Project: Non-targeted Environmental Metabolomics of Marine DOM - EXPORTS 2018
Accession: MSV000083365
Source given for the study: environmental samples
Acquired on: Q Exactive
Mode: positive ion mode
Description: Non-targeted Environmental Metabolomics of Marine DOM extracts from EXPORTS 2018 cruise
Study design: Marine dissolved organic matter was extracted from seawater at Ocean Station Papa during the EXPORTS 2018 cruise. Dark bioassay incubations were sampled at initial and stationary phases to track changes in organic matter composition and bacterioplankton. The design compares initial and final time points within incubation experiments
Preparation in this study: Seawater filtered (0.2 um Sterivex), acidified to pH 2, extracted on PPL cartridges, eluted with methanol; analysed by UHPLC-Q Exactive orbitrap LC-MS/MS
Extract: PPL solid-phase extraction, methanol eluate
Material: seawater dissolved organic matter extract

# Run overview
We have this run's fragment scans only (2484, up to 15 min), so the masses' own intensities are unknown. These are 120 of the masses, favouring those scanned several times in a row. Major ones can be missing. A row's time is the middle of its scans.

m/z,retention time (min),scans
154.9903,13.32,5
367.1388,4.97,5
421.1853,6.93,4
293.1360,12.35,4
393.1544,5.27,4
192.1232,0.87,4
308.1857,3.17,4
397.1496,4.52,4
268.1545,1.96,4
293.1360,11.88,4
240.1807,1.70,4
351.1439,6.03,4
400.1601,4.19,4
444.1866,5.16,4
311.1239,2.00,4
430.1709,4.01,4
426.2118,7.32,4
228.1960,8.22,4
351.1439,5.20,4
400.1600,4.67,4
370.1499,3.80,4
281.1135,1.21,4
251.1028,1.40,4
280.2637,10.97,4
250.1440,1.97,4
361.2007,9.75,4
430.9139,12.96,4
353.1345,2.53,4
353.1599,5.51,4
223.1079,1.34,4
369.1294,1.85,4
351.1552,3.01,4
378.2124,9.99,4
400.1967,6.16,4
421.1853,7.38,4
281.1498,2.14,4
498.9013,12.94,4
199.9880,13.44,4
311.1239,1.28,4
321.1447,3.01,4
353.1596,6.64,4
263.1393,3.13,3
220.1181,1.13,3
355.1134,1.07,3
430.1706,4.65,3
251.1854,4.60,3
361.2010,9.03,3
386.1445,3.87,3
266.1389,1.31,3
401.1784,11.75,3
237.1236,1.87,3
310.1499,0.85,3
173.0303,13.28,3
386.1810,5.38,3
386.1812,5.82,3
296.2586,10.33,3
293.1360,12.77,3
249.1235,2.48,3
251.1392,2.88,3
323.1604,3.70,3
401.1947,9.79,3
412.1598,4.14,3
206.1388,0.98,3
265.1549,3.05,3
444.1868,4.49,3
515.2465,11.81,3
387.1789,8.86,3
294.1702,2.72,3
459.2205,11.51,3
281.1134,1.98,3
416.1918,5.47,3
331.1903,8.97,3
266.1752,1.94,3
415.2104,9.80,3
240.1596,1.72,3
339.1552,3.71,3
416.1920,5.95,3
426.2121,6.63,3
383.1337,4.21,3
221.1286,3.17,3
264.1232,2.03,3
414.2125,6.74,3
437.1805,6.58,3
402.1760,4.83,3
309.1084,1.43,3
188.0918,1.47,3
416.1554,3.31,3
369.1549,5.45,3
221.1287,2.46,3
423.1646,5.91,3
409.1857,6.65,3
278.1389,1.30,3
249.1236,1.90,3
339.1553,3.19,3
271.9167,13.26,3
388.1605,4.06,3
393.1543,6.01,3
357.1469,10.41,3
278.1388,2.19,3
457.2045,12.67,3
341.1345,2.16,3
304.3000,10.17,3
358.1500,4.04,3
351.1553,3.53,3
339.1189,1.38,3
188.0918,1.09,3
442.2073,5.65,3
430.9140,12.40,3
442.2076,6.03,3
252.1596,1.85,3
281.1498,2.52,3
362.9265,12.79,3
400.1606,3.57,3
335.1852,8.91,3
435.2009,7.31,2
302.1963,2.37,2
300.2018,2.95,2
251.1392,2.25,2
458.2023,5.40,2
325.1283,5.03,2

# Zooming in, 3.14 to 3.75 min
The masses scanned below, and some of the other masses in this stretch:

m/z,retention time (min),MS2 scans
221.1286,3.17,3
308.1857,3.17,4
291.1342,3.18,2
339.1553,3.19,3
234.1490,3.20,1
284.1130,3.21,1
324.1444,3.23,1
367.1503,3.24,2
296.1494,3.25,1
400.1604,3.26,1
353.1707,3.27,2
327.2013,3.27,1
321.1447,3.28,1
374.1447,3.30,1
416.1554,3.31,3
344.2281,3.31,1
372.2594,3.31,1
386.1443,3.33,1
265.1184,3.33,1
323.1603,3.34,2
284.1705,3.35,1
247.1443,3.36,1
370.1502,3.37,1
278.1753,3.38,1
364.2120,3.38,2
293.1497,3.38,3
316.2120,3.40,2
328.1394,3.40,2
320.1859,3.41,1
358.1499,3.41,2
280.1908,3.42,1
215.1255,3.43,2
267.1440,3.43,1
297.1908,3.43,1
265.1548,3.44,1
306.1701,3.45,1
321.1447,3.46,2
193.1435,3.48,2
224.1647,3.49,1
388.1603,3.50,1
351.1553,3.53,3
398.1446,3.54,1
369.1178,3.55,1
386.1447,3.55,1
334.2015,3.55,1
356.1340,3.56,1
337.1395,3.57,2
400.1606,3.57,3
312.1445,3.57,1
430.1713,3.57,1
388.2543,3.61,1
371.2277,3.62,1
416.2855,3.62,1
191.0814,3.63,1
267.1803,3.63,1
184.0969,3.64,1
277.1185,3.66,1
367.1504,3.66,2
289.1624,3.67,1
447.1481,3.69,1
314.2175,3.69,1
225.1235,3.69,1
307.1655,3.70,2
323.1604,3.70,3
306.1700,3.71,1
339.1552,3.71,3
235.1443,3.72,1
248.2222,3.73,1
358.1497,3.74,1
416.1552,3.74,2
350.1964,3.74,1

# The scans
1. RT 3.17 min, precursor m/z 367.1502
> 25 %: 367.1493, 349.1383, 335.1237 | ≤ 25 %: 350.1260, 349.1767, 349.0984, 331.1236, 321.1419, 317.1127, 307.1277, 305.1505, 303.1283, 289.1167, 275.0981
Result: Ion formula C17H23N2O7+; adduct and structure open.

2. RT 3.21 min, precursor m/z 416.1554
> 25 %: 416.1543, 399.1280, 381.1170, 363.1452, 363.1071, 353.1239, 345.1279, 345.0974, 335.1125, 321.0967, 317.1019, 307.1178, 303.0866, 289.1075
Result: Ion C18H26NO10+, likely [M+NH4]+ of C18H22O10; structure open. Confidence 0.97.
Fragment ions:
  416.1543: C18H26NO10+ precursor
  399.1280: C18H23O10+ (loss of NH3)
  363.1071: C18H19O8+ (loss of 2 H2O + NH3)
  353.1239: C17H21O8+ (loss of CH5NO2)
  345.0974: C18H17O7+
  335.1125: C17H19O7+
  321.0967: C16H17O7+
  317.1019: C17H17O6+
  307.1178: C16H19O6+
  303.0866: C16H15O6+
  289.1075: C16H17O5+

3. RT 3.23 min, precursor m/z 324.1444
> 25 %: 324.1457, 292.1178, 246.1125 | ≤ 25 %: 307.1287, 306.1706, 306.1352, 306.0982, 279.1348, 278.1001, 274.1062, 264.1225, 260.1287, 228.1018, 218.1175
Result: Ion C16H22NO6+, likely [M+H]+ of C16H21NO6; structure open. Confidence 0.80.
Fragment ions:
  324.1457: C16H22NO6+ precursor
  292.1178: C15H18NO5+ (loss of CH4O)
  264.1225: C14H18NO4+ (loss of C2H4O2)
  260.1287: C15H18NO3+ (loss of CH2O2 + H2O)
  246.1125: C14H16NO3+ (loss of C2H6O3)
  228.1018: C14H14NO2+
  218.1175: C13H16NO2+

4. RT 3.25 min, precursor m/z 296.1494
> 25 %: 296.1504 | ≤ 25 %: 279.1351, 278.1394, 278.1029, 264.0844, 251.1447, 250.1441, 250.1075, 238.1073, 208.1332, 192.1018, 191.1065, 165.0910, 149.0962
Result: Ion C15H22NO5+, likely [M+H]+ of C15H21NO5; structure open. Confidence 0.89.
Fragment ions:
  296.1504: C15H22NO5+ precursor
  278.1394: C15H20NO4+ (loss of H2O)
  250.1441: C14H20NO3+ (loss of CH2O2)
  250.1075: C13H16NO4+ (loss of C2H6O)
  238.1073: C12H16NO4+ (loss of C3H6O)
  208.1332: C12H18NO2+ (loss of C3H4O3)
  192.1018: C11H14NO2+
  191.1065: C12H15O2+
  165.0910: C10H13O2+
  149.0962: C10H13O+

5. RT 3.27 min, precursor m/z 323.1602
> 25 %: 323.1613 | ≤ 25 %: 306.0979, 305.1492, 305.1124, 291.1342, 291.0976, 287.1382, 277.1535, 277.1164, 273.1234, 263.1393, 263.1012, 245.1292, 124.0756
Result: Best ion formula, uncertain: C16H23N2O5+. Confidence 0.81.
Fragment ions:
  323.1613: C16H23N2O5+ precursor
  305.1492: C16H21N2O4+ (loss of H2O)
  291.1342: C15H19N2O4+ (loss of CH4O)
  273.1234: C15H17N2O3+
  263.1393: C14H19N2O3+ (loss of C2H4O2)
  245.1292: C14H17N2O2+ (loss of C2H6O3)
  124.0756: C7H10NO+

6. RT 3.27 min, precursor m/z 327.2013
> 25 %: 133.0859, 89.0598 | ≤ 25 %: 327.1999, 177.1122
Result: Ion formula C14H31O8+; adduct and structure open. Confidence 1.00.
Fragment ions:
  327.1999: C14H31O8+ precursor
  177.1122: C8H17O4+
  133.0859: C6H13O3+
  89.0598: C4H9O2+

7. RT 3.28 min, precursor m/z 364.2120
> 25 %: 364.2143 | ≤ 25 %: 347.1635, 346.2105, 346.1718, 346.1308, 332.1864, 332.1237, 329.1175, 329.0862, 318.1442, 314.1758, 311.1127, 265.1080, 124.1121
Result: Ion C20H30NO5+, likely [M+H]+ of C20H29NO5; structure open. Confidence 0.83.
Fragment ions:
  364.2143: C20H30NO5+ precursor
  332.1864: C19H26NO4+ (loss of CH4O)
  314.1758: C19H24NO3+
  265.1080: C14H17O5+ (loss of C6H13N)
  124.1121: C8H14N+

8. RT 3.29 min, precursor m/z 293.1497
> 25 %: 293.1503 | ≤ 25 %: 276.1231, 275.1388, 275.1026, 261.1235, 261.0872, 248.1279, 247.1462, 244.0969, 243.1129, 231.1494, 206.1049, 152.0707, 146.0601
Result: Best ion formula, uncertain: C15H21N2O4+. Confidence 0.65.
Fragment ions:
  293.1503: C15H21N2O4+ precursor
  276.1231: C15H18NO4+ (loss of NH3)
  275.1388: C15H19N2O3+ (loss of H2O)
  261.1235: C14H17N2O3+ (loss of CH4O)
  248.1279: C14H18NO3+ (loss of CH3NO)
  244.0969: C14H14NO3+
  243.1129: C14H15N2O2+
  231.1494: C14H19N2O+ (loss of CH2O3)
  206.1049: C11H14N2O2+•
  152.0707: C8H10NO2+
  146.0601: C9H8NO+

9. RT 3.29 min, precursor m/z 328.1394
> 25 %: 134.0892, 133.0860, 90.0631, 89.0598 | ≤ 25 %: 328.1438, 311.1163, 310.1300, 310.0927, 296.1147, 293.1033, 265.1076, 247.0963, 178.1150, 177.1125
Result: Ion C15H22NO7+, likely [M+NH4]+ of C15H18O7; structure open. Confidence 0.88.
Fragment ions:
  265.1076: C14H17O5+ (loss of CH5NO2)
  247.0963: C14H15O4+
  177.1125: C8H17O4+
  133.0860: C6H13O3+
  89.0598: C4H9O2+

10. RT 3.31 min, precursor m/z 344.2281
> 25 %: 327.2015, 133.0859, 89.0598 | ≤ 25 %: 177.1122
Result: Best structure, with high confidence: heptaethylene glycol, OCCOCCOCCOCCOCCOCCOCCO (C14H30O8, [M+NH4]+). Confidence 0.96. Class: Organooxygen compounds.
Fragment ions:
  327.2015: C14H31O8+ (loss of NH3)
  177.1122: C8H17O4+ (*CCOCCOCCOCCO)
  133.0859: C6H13O3+ (*CCOCCOCCO)
  89.0598: C4H9O2+ (*CCOCCO)
Chance of each structure for C14H30O8 [M+NH4]+:
  heptaethylene glycol, OCCOCCOCCOCCOCCOCCOCCO (0.96)
  something else (0.04)

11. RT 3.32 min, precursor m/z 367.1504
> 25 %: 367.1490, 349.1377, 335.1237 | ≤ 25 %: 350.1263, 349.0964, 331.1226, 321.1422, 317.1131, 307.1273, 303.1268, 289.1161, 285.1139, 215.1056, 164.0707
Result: Best ion formula, uncertain: C17H23N2O7+.

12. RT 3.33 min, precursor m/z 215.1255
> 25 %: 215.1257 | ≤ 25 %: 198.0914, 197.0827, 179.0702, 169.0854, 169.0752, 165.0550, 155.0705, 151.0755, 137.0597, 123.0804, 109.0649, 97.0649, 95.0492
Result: Ion formula C9H20NaO4+; adduct and structure open. This ion alone may not settle the call.

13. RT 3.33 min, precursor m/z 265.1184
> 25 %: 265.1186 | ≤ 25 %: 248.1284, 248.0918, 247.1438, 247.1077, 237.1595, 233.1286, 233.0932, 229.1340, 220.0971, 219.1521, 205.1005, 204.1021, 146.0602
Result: Ion formula C13H17N2O4+; adduct and structure open.

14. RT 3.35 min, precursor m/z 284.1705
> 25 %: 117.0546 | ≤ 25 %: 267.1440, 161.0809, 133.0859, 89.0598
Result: [M+NH4]+ of C11H22O7; best candidate, uncertain: COC(=O)COCCOCCOCCOCCO. Confidence 0.69. Class: Carboxylic acids and derivatives.
Fragment ions:
  267.1440: C11H23O7+ (loss of NH3)
  133.0859: C6H13O3+
  117.0546: C5H9O3+
  89.0598: C4H9O2+
Chance of each structure for C11H22O7 [M+NH4]+:
  COC(=O)COCCOCCOCCOCCO (0.69)
  something else (0.31)

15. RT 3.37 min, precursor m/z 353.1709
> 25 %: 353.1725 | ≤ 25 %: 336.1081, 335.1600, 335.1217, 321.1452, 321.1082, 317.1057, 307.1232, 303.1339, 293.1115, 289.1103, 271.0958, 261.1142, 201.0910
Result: Neutral losses: H2O to 335.1600, CH4O to 321.1452. No formula scored well. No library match.

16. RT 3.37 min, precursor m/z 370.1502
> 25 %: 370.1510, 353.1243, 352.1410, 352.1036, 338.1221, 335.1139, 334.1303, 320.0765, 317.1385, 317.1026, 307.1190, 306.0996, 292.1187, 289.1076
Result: Best ion formula, uncertain: C17H24NO8+. A better scan would help confirm this.

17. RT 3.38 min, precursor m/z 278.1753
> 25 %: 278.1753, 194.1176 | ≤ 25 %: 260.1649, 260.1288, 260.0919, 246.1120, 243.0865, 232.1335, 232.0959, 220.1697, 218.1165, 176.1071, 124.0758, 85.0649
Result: Ion formula C16H24NO3+; adduct and structure open. Confidence 0.91.
Fragment ions:
  278.1753: C16H24NO3+ precursor
  260.1649: C16H22NO2+ (loss of H2O)
  232.1335: C14H18NO2+ (loss of C2H6O)
  220.1697: C14H22NO+ (loss of C2H2O2)
  194.1176: C11H16NO2+ (loss of C5H8O)
  176.1071: C11H14NO+
  124.0758: C7H10NO+
  85.0649: C5H9O+

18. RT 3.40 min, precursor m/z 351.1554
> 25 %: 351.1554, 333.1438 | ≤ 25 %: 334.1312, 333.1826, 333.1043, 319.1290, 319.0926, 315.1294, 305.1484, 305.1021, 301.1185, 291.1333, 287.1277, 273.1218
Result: Best ion formula, uncertain: C17H23N2O6+. Confidence 0.85.
Fragment ions:
  351.1554: C17H23N2O6+ precursor
  333.1438: C17H21N2O5+ (loss of H2O)
  319.1290: C16H19N2O5+ (loss of CH4O)
  305.1021: C16H17O6+ (loss of CH6N2)
  301.1185: C16H17N2O4+
  291.1333: C15H19N2O4+ (loss of C2H4O2)
  273.1218: C12H19NO6+•

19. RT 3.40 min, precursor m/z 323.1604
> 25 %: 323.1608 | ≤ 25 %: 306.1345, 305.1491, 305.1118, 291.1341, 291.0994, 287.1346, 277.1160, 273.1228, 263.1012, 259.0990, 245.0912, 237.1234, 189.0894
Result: Best ion formula, uncertain: C16H23N2O5+. Confidence 0.81.
Fragment ions:
  323.1608: C16H23N2O5+ precursor
  306.1345: C16H20NO5+ (loss of NH3)
  305.1491: C16H21N2O4+ (loss of H2O)
  291.1341: C15H19N2O4+ (loss of CH4O)
  273.1228: C15H17N2O3+
  237.1234: C12H17N2O3+ (loss of C4H6O2)

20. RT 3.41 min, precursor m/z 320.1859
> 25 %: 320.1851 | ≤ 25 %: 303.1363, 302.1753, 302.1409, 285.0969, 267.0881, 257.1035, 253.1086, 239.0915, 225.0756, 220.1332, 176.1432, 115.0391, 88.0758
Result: Best ion formula, uncertain: C18H26NO4+. Confidence 0.56.
Fragment ions:
  320.1851: C18H26NO4+ precursor
  302.1753: C18H24NO3+ (loss of H2O)
  220.1332: C13H18NO2+
  176.1432: C12H18N+
  115.0391: C5H7O3+
  88.0758: C4H10NO+

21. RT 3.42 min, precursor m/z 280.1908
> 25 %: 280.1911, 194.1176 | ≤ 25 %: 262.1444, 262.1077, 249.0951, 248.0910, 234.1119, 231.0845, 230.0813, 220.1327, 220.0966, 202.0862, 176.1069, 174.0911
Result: Best ion formula, uncertain: C16H26NO3+.

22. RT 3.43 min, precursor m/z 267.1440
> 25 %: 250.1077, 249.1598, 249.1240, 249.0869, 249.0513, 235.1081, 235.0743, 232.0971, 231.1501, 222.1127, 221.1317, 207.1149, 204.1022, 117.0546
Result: Appears at about the same time as scan 14, and the two masses fit one molecule, C11H22O7, as [M+NH4]+ there and [M+H]+ here. From this scan alone: Low-mass fragments fit 117.0546 C5H9O3+. No formula scored well. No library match.

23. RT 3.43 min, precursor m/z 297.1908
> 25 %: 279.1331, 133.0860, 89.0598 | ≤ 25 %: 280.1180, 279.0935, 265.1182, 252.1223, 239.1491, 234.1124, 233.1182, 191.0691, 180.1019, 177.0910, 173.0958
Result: Low-mass fragments fit 133.0860 C6H13O3+, 89.0598 C4H9O2+. Commonly read as 133.0860 (polyethylene glycol unit), 89.0598 (polyethylene glycol unit), though other structures fit. Tentative formulas, best first: C13H29O7+, score 0.11. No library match.

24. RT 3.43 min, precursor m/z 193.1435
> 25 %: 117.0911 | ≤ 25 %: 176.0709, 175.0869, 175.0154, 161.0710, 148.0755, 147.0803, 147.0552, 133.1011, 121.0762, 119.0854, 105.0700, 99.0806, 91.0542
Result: Low-mass fragments fit 121.0762 C7H9N2+, 117.0911 C6H13O2+. Tentative formulas, best first: C9H21O4+, score 0.24. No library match.

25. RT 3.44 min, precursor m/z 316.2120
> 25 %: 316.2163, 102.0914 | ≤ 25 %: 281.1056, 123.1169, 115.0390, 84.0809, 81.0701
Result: Ion C16H30NO5+, likely [M+H]+ of C16H29NO5; structure open. Confidence 0.89. Class: Fatty Acyls.
Fragment ions:
  123.1169: C9H15+
  115.0390: C5H7O3+
  102.0914: C5H12NO+
  84.0809: C5H10N+
  81.0701: C6H9+
Chance of each structure for C16H29NO5 [M+H]+:
  COC(=O)CCC(=O)OCCN1C(C)(C)CC(O)CC1(C)C (0.11)
  CC1(C)CC(OC(=O)CCCC(=O)O)CC(C)(C)N1CCO (in silico) (0.03)
  COC(=O)CCC(=O)OC1CC(C)(C)N(CCO)C(C)(C)C1 (in silico) (0.03)
  something else (0.83)

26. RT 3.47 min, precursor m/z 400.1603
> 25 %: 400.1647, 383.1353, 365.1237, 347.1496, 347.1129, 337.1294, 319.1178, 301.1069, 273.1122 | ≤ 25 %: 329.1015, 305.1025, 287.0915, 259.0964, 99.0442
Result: Neutral losses: H2O + NH3 to 365.1237. Low-mass fragments fit 99.0442 C5H7O2+. No formula scored well. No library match.

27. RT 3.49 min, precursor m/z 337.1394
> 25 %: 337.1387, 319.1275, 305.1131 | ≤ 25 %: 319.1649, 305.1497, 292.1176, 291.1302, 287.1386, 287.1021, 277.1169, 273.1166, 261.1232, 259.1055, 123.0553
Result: Best ion formula, uncertain: C16H21N2O6+.

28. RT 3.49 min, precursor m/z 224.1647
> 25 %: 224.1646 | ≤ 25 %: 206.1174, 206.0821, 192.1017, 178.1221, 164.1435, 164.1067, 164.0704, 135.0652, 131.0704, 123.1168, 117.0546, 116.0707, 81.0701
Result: Best ion formula, uncertain: C13H22NO2+.

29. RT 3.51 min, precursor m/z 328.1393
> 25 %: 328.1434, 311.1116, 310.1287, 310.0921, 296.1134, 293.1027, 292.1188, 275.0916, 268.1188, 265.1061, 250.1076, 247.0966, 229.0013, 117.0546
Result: Neutral losses: H2O to 310.1287, CH4O to 296.1134, H2O + NH3 to 293.1027, 2 H2O to 292.1188. Low-mass fragments fit 117.0546 C5H9O3+. No formula scored well. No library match.

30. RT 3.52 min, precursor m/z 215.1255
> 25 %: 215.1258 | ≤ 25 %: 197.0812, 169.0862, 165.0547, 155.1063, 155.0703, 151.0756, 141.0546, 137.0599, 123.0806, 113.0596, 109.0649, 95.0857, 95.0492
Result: Ion formula C9H20NaO4+; adduct and structure open. This ion alone may not settle the call.

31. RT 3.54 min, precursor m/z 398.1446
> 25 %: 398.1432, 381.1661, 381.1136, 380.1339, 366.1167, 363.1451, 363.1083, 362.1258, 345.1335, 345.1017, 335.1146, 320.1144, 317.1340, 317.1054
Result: Best ion formula, uncertain: C18H24NO9+.

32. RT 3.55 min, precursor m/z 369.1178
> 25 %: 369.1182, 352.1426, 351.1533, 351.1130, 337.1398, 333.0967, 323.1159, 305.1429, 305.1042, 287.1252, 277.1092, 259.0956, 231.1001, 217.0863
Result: Ion formula C17H21O9+; adduct and structure open. This ion alone may not settle the call.

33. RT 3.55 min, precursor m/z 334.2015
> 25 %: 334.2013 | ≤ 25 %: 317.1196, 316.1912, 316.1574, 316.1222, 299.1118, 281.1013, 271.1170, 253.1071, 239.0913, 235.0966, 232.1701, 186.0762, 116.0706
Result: Best ion formula, uncertain: C19H28NO4+. Confidence 0.85.
Fragment ions:
  334.2013: C19H28NO4+ precursor
  316.1912: C19H26NO3+ (loss of H2O)
  235.0966: C13H15O4+ (loss of C6H13N)
  232.1701: C15H22NO+
  186.0762: C8H12NO4+
  116.0706: C5H10NO2+
Chance of each structure for C19H27NO4 [M+H]+:
  Drotebanol, COc1ccc2c(c1OC)C13CCN(C)C(C2)C1(O)CCC(O)C3 (0.08)
  CC(O)C1C(O)=C(C(=O)C2C(C)C=CC3CCCCC32)C(=O)N1C (0.05)
  something else (0.87)

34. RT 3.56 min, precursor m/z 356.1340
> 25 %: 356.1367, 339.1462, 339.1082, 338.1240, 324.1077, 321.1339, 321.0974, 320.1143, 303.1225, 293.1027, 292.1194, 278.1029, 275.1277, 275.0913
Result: Ion formula C16H22NO8+; adduct and structure open. Confidence 0.94.
Fragment ions:
  356.1367: C16H22NO8+ precursor
  339.1082: C16H19O8+ (loss of NH3)
  338.1240: C16H20NO7+ (loss of H2O)
  324.1077: C15H18NO7+ (loss of CH4O)
  321.0974: C16H17O7+ (loss of H2O + NH3)
  293.1027: C15H17O6+ (loss of CH5NO2)
  278.1029: C14H16NO5+ (loss of C2H6O3)
  275.0913: C15H15O5+

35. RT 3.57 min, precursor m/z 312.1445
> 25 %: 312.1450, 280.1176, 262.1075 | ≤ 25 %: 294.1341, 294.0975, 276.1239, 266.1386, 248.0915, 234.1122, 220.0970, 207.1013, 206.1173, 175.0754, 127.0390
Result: Ion C15H22NO6+, likely [M+H]+ of C15H21NO6; structure open. Confidence 0.79.
Fragment ions:
  312.1450: C15H22NO6+ precursor
  294.1341: C15H20NO5+ (loss of H2O)
  280.1176: C14H18NO5+ (loss of CH4O)
  276.1239: C15H18NO4+ (loss of 2 H2O)
  266.1386: C14H20NO4+ (loss of CH2O2)
  262.1075: C14H16NO4+
  248.0915: C13H14NO4+
  234.1122: C13H16NO3+ (loss of C2H6O3)
  220.0970: C12H14NO3+ (loss of C3H8O3)
  207.1013: C12H15O3+
  206.1173: C12H16NO2+
  175.0754: C11H11O2+
  127.0390: C6H7O3+

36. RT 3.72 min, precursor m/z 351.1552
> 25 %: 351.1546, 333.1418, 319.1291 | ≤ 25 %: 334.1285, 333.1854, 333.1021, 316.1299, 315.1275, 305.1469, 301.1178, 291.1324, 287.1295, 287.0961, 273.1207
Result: Best ion formula, uncertain: C17H23N2O6+. A better scan would help confirm this.

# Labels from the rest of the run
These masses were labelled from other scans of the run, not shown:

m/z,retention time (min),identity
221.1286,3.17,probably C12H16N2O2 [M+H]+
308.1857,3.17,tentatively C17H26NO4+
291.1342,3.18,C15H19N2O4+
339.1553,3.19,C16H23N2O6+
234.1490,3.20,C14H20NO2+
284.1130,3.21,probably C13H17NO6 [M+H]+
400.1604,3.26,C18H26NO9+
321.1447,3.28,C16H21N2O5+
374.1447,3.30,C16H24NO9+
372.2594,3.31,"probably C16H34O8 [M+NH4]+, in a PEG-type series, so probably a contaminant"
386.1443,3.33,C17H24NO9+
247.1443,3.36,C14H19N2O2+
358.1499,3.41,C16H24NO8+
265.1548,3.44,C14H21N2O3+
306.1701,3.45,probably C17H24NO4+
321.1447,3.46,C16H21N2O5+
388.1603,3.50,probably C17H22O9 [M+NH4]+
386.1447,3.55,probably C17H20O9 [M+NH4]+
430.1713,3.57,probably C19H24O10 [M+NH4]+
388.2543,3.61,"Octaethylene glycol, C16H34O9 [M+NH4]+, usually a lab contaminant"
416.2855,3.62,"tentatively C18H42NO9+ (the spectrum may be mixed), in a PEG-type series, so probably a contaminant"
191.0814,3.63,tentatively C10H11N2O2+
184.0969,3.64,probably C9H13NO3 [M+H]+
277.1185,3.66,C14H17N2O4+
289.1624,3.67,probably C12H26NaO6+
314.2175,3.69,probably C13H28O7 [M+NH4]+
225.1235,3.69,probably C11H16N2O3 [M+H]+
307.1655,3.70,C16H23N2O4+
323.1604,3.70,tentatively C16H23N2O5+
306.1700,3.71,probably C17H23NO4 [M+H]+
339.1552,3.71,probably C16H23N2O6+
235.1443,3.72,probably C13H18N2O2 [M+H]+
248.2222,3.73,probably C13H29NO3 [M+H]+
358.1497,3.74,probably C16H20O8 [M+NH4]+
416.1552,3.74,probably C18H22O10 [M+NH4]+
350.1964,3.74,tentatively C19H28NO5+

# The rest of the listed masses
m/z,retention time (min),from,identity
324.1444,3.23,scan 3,probably C16H21NO6 [M+H]+
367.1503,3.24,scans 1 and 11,probably C17H23N2O7+
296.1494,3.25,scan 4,probably C15H21NO5 [M+H]+
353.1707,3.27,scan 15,unknown
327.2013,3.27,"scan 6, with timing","probably [M+H]+ of the molecule that gives 344.2281 (heptaethylene glycol), usually a lab contaminant"
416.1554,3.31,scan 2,probably C18H22O10 [M+NH4]+
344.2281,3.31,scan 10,"heptaethylene glycol, C14H30O8 [M+NH4]+, usually a lab contaminant"
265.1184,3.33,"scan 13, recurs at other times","probably C13H17N2O4+ (perhaps background, or a peak's tail)"
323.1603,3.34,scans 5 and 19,tentatively C16H23N2O5+
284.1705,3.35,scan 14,"tentatively COC(=O)COCCOCCOCCOCCO, C11H22O7 [M+NH4]+, usually a lab contaminant"
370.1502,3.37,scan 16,tentatively C17H24NO8+
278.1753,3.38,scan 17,C16H24NO3+
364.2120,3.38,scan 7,probably C20H29NO5 [M+H]+
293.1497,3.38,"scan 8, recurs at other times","tentatively C15H21N2O4+ (perhaps background, or a peak's tail)"
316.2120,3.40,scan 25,probably C16H29NO5 [M+H]+
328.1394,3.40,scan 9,probably C15H18O7 [M+NH4]+
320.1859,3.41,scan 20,tentatively C18H26NO4+
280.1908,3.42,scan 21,tentatively C16H26NO3+
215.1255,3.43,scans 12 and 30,probably C9H20NaO4+
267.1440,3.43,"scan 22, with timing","probably [M+H]+ of the molecule that gives 284.1705 (tentatively COC(=O)COCCOCCOCCOCCO), usually a lab contaminant"
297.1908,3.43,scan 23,unknown
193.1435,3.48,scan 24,unknown
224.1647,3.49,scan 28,tentatively C13H22NO2+
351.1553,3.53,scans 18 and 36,tentatively C17H23N2O6+
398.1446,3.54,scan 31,tentatively C18H24NO9+
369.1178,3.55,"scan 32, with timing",probably [M+H]+ of the molecule that gives 386.1447 (C17H20O9)
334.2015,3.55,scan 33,tentatively C19H28NO4+
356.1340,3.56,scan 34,C16H22NO8+
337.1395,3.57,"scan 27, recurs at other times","tentatively C16H21N2O6+ (perhaps background, or a peak's tail)"
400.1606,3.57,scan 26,unknown
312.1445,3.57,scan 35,probably C15H21NO6 [M+H]+
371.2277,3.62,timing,"probably [M+H]+ of the molecule that gives 388.2543 (Octaethylene glycol), usually a lab contaminant"
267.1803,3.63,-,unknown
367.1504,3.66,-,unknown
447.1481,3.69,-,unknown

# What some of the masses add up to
- At 3.31 min, 2 masses probably come from one molecule, heptaethylene glycol (C14H30O8), usually a lab contaminant: 344.2281 [M+NH4]+ and 327.2013 [M+H]+.
- At 3.35 min, 2 masses probably come from one molecule, tentatively COC(=O)COCCOCCOCCOCCO (C11H22O7), usually a lab contaminant: 284.1705 [M+NH4]+ and 267.1440 [M+H]+.
- At 3.55 min, 2 masses probably come from one molecule, C17H20O9: 386.1447 [M+NH4]+ and 369.1178 [M+H]+.
- At 3.61 min, 2 masses probably come from one molecule, Octaethylene glycol (C16H34O9), usually a lab contaminant: 388.2543 [M+NH4]+ and 371.2277 [M+H]+.